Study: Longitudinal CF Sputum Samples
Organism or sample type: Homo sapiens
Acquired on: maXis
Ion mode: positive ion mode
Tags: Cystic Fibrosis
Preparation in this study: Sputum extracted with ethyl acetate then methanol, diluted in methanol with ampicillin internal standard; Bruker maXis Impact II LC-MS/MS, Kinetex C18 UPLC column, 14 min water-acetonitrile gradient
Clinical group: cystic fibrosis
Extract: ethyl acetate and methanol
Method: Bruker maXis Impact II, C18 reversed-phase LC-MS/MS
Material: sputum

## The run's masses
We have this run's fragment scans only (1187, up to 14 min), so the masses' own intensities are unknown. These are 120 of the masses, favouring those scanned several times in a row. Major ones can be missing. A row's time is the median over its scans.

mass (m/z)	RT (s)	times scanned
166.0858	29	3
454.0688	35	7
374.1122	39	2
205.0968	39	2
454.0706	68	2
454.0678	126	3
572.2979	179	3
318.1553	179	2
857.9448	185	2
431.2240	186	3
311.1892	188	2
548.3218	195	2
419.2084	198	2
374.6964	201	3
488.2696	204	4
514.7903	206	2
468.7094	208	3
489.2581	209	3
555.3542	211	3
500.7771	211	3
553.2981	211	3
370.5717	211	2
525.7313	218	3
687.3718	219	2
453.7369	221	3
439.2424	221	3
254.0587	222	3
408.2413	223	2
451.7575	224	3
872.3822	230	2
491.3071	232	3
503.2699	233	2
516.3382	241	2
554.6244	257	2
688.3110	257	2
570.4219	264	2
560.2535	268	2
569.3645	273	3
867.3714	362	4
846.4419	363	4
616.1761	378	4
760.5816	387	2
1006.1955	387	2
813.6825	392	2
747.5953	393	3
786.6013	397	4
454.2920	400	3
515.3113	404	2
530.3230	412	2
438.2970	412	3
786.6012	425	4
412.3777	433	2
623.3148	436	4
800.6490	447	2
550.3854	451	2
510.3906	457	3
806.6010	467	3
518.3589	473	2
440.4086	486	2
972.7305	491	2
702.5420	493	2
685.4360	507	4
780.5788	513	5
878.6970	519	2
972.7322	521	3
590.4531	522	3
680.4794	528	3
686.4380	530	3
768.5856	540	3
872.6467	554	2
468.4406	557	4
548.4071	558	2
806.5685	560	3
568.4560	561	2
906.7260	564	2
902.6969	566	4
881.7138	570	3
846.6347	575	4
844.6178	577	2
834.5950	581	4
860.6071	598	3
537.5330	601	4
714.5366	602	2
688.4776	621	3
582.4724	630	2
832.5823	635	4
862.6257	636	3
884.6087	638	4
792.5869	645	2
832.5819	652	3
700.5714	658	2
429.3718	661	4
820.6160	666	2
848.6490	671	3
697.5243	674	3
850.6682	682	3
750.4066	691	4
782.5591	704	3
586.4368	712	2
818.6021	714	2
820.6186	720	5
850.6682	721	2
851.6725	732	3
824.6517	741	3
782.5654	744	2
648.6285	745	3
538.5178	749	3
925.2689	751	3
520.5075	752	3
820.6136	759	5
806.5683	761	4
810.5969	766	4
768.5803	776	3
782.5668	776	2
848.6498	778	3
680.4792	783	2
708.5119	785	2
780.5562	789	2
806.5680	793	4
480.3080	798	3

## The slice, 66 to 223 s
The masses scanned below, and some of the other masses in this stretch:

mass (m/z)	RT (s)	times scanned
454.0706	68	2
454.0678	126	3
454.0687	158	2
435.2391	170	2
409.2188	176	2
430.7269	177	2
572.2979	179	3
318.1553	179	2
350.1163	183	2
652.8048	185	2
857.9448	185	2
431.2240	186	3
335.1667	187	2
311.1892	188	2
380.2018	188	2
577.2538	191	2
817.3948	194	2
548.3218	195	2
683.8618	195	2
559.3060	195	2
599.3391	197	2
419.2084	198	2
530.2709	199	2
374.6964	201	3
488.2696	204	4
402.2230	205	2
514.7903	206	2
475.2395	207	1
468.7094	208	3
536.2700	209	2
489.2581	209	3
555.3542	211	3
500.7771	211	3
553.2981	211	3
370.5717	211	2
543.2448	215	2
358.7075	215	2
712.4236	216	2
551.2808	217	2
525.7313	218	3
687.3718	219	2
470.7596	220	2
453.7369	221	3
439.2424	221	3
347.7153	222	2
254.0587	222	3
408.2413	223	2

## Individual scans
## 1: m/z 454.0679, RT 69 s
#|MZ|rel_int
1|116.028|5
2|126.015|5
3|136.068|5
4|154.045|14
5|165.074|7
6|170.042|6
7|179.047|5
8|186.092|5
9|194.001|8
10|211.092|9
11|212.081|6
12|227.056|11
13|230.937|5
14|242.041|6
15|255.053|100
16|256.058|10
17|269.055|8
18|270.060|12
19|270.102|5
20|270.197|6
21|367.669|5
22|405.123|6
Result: Ion formula probably C13H20N5O9S2+. Estimated probability 0.58.
Structure candidates for C13H19N5O9S2 [M+H]+, most likely first:
  SQ 26, CC(NS(=O)(=O)O)C(NC(=O)C(=NOC(C)(C)C(=O)O)c1csc(N)n1)C(=O)O: 38%
  something else: 62%
Fragment ions:
  116.028 C3H6N3S+
  194.001 C7H4N3O2S+
  211.092 C6H15N2O6+
  230.937 C2H3N2O7S2+
  270.102 C10H16N5O2S+

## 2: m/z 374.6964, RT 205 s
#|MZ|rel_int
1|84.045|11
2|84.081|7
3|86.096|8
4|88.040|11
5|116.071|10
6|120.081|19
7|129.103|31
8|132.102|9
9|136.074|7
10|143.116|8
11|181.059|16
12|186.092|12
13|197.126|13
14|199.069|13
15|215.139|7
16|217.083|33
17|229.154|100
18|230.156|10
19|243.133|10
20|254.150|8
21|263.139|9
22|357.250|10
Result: Fragments with one fitting formula: 132.102 C6H14NO2+, 120.081 C8H10N+, 116.071 C5H10NO2+, 88.040 C3H6NO2+, 86.096 C5H12N+, 84.081 C5H10N+. Possible markers: 120.081 (phenylalanine immonium).

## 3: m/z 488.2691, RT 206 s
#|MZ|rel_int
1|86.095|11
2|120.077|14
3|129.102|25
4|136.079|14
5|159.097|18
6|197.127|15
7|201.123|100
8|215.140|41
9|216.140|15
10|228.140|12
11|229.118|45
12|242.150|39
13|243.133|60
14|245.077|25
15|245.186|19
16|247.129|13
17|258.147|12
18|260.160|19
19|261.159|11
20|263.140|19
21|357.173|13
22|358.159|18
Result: C21H38N5O8+; most likely C21H37N5O8 as [M+H]+. No structure assigned. This scan alone may not settle the call. Estimated probability 0.87.
Fragment ions:
  120.077 C3H10N3O2+
  129.102 C6H13N2O+
  197.127 C10H17N2O2+
  201.123 C9H17N2O3+
  215.140 C13H17N3+•
  229.118 C10H17N2O4+
  242.150 C11H20N3O3+
  243.133 C11H19N2O4+
  245.077 C9H13N2O6+
  245.186 C12H25N2O3+
  247.129 C10H19N2O5+
  258.147 C14H18N4O+•
  260.160 C11H22N3O4+
  261.159 C15H21N2O2+
  263.140 C17H17N3+•
  358.159 C15H24N3O7+

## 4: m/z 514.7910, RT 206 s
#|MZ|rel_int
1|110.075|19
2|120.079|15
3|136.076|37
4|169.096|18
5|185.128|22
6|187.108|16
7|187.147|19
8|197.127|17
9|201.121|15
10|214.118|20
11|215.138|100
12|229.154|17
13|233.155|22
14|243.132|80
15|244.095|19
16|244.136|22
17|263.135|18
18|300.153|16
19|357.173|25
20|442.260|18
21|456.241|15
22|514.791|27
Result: Fragments with one fitting formula: 169.096 C8H13N2O2+.

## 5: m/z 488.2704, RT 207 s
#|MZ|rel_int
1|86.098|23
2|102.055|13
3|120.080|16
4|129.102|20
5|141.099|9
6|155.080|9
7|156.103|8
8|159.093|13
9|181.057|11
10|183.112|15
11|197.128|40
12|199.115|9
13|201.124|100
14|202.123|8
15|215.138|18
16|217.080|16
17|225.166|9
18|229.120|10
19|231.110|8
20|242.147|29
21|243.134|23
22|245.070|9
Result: C21H38N5O8+; most likely C21H37N5O8 as [M+H]+. No structure assigned. Estimated probability 0.87.
Fragment ions:
  102.055 C4H8NO2+
  120.080 C8H10N+
  129.102 C6H13N2O+
  155.080 C7H11N2O2+
  183.112 C9H15N2O2+
  197.128 C10H17N2O2+
  215.138 C10H19N2O3+
  217.080 C6H11N5O4+•
  243.134 C11H19N2O4+
  245.070 C16H9N2O+

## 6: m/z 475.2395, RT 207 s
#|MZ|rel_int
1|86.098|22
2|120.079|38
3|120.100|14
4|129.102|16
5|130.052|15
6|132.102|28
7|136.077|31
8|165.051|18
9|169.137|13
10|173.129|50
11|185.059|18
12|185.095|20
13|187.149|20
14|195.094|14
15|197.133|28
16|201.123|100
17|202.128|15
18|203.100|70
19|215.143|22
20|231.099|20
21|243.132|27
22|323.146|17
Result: Fragments with one fitting formula: 132.102 C6H14NO2+, 129.102 C6H13N2O+.

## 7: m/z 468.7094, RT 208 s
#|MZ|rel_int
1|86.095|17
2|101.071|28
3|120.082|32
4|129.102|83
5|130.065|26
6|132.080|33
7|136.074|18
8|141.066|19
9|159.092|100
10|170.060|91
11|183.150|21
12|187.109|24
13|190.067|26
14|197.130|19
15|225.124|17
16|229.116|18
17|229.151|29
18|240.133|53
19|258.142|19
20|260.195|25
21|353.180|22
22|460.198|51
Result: Fragments with one fitting formula: 159.092 C10H11N2+, 132.080 C9H10N+, 130.065 C9H8N+, 129.102 C6H13N2O+. Possible markers: 159.092 (tryptophan immonium), 130.065 (indole methylene).

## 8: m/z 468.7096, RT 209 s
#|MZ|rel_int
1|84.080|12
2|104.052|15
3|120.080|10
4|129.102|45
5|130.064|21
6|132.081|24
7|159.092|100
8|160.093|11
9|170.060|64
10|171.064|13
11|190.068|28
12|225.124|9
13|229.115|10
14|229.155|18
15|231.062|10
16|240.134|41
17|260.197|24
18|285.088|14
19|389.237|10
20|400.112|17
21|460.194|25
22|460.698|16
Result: Fragments with one fitting formula: 130.064 C9H8N+, 129.102 C6H13N2O+, 120.080 C8H10N+, 84.080 C5H10N+. Possible markers: 130.064 (indole methylene).

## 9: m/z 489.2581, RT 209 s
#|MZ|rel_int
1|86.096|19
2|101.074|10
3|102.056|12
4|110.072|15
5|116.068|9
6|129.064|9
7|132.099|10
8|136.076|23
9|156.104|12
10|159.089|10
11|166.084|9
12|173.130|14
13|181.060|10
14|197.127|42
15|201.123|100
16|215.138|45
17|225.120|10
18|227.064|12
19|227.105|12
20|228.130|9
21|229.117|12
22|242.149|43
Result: Ion formula probably C26H37N2O7+. Estimated probability 0.59.
Fragment ions:
  86.096 C5H12N+
  102.056 C4H8NO2+
  136.076 C8H10NO+
  181.060 C8H9N2O3+
  197.127 C10H17N2O2+
  201.123 C9H17N2O3+
  215.138 C10H19N2O3+
  229.117 C10H17N2O4+

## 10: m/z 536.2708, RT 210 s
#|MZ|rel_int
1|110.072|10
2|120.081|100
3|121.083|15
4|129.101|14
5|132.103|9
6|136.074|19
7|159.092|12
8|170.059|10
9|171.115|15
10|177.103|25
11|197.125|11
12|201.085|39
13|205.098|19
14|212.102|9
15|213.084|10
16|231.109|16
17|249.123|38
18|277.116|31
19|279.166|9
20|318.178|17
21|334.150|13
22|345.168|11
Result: Ion formula probably C25H38N5O8+. Estimated probability 0.57.
Fragment ions:
  120.081 C8H10N+
  129.101 C6H13N2O+
  136.074 C8H10NO+
  170.059 C11H8NO+
  201.085 C6H11N5O3+•
  212.102 C9H14N3O3+
  231.109 C8H15N4O4+
  249.123 C13H17N2O3+
  345.168 C20H25O5+

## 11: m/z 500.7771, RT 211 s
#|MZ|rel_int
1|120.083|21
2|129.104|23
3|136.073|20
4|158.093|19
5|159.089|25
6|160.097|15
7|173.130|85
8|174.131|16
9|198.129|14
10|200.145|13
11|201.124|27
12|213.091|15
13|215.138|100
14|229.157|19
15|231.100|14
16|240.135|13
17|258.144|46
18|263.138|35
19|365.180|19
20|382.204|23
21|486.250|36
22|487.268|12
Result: Fragments with one fitting formula: 160.097 C7H14NO3+.

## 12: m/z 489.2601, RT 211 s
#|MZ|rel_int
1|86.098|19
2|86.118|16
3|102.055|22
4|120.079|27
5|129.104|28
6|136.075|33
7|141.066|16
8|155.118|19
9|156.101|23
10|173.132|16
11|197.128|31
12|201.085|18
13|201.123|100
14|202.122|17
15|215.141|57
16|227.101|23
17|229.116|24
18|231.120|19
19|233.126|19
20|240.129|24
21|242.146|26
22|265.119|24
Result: Fragments with one fitting formula: 173.132 C13H17+, 156.101 C8H14NO2+, 141.066 C6H9N2O2+, 102.055 C4H8NO2+.

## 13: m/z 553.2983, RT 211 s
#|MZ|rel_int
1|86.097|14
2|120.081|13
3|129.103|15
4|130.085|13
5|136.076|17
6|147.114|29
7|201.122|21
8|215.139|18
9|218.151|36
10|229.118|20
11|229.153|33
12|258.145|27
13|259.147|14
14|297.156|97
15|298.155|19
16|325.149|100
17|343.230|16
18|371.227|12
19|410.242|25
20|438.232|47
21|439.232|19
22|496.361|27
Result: Fragments with one fitting formula: 136.076 C8H10NO+. Possible markers: 136.076 (tyrosine immonium).

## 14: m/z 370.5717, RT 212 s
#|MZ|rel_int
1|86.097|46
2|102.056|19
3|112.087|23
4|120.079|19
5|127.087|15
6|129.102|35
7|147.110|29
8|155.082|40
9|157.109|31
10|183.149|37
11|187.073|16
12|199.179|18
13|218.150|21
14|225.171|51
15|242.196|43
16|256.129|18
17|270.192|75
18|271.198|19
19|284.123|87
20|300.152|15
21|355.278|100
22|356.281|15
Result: Fragments with one fitting formula: 112.087 C5H10N3+.

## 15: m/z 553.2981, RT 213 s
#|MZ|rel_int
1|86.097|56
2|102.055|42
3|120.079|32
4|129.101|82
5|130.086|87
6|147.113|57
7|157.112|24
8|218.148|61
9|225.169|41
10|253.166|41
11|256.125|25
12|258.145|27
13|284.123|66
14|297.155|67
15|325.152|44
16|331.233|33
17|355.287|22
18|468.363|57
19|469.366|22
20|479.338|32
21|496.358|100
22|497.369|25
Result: Fragments with one fitting formula: 130.086 C6H12NO2+, 102.055 C4H8NO2+.

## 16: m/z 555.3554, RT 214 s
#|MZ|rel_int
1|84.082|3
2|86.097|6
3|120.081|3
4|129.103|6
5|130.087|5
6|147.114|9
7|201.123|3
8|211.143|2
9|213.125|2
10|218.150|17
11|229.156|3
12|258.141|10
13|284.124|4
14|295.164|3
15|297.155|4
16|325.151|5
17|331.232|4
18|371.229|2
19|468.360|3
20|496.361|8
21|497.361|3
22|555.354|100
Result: Fragments with one fitting formula: 120.081 C8H10N+, 86.097 C5H12N+. Possible markers: 120.081 (phenylalanine immonium), 86.097 (leucine or isoleucine immonium).

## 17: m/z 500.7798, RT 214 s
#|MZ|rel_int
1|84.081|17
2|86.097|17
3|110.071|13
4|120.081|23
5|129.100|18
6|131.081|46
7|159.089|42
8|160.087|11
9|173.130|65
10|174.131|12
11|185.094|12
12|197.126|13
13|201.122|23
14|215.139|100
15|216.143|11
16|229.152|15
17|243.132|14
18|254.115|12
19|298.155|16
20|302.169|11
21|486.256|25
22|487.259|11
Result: Fragments with one fitting formula: 131.081 C5H11N2O2+, 120.081 C8H10N+, 110.071 C5H8N3+, 84.081 C5H10N+. Possible markers: 120.081 (phenylalanine immonium), 84.081 (lysine or pipecolate immonium).

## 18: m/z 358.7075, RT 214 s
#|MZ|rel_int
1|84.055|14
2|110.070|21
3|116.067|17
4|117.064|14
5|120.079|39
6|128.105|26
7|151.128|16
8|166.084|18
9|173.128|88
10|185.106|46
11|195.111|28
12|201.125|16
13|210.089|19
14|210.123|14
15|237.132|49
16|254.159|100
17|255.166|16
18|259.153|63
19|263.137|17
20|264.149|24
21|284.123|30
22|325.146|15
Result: Fragments with one fitting formula: 84.055 C3H6N3+.

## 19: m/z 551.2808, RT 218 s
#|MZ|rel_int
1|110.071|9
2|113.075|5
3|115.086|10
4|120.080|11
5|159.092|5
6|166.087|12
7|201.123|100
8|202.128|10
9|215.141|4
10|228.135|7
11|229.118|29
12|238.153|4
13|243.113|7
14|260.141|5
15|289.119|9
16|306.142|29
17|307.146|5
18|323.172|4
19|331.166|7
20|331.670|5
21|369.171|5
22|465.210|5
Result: C25H39N6O8+; most likely C25H38N6O8 as [M+H]+. No structure assigned. This scan alone may not settle the call. Estimated probability 0.91.
Fragment ions:
  110.071 C5H8N3+
  115.086 C5H11N2O+
  120.080 C8H10N+
  201.123 C9H17N2O3+
  229.118 C10H17N2O4+
  243.113 C14H15N2O2+
  289.119 C16H13N6+
  369.171 C11H25N6O8+

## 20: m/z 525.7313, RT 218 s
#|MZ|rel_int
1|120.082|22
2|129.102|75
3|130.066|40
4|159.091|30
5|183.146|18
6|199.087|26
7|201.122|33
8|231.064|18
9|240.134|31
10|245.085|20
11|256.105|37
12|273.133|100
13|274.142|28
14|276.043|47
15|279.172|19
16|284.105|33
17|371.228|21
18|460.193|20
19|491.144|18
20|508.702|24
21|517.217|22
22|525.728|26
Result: Fragments with one fitting formula: 159.091 C10H11N2+, 129.102 C6H13N2O+. Possible markers: 159.091 (tryptophan immonium).

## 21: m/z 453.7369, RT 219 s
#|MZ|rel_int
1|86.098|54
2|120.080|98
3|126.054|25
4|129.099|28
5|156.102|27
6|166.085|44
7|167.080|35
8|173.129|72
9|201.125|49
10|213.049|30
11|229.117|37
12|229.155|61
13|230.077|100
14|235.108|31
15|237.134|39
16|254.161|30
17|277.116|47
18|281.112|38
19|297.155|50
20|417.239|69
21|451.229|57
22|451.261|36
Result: Fragments with one fitting formula: 156.102 C8H14NO2+, 126.054 C6H8NO2+, 120.080 C8H10N+. Possible markers: 120.080 (phenylalanine immonium).

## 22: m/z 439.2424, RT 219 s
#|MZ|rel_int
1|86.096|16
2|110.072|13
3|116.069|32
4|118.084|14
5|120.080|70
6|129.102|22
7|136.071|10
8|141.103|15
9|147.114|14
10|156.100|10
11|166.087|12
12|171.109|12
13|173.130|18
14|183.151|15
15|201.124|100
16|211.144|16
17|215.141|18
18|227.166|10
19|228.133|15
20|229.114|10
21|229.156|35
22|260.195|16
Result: Ion formula probably C22H35N2O7+. This scan alone may not settle the call.

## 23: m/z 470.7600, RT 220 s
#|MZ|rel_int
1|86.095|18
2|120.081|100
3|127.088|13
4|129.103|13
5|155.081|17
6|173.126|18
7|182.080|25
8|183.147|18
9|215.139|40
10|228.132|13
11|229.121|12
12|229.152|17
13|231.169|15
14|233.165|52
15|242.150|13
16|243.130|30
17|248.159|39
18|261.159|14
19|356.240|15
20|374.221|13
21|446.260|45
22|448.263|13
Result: Fragments with one fitting formula: 155.081 C7H11N2O2+, 120.081 C8H10N+. Possible markers: 120.081 (phenylalanine immonium).

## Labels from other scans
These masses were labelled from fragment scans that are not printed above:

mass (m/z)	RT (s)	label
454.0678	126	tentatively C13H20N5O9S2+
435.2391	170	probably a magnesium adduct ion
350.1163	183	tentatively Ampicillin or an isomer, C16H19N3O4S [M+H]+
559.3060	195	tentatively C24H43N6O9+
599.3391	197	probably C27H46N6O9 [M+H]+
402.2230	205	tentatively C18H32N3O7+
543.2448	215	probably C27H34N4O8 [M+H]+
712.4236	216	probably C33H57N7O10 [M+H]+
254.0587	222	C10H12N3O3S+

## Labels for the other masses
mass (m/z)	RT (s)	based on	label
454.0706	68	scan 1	tentatively C13H20N5O9S2+
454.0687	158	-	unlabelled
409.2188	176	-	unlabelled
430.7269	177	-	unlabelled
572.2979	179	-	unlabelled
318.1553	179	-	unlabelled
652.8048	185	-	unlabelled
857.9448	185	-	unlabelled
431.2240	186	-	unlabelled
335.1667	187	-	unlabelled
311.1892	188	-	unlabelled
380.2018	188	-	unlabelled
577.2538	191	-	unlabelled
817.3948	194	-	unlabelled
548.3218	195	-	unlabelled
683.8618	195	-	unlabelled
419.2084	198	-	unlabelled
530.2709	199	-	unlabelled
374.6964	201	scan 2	unlabelled
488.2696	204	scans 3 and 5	probably C21H37N5O8 [M+H]+
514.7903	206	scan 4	unlabelled
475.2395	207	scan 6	unlabelled
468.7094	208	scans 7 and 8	unlabelled
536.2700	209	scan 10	tentatively C25H38N5O8+
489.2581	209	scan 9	tentatively C26H37N2O7+
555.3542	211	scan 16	unlabelled
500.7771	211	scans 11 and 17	unlabelled
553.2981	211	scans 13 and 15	unlabelled
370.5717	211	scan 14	unlabelled
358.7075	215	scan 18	unlabelled
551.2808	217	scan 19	probably C25H38N6O8 [M+H]+
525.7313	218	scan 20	unlabelled
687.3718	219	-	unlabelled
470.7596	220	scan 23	unlabelled
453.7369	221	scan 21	unlabelled
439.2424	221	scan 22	tentatively C22H35N2O7+
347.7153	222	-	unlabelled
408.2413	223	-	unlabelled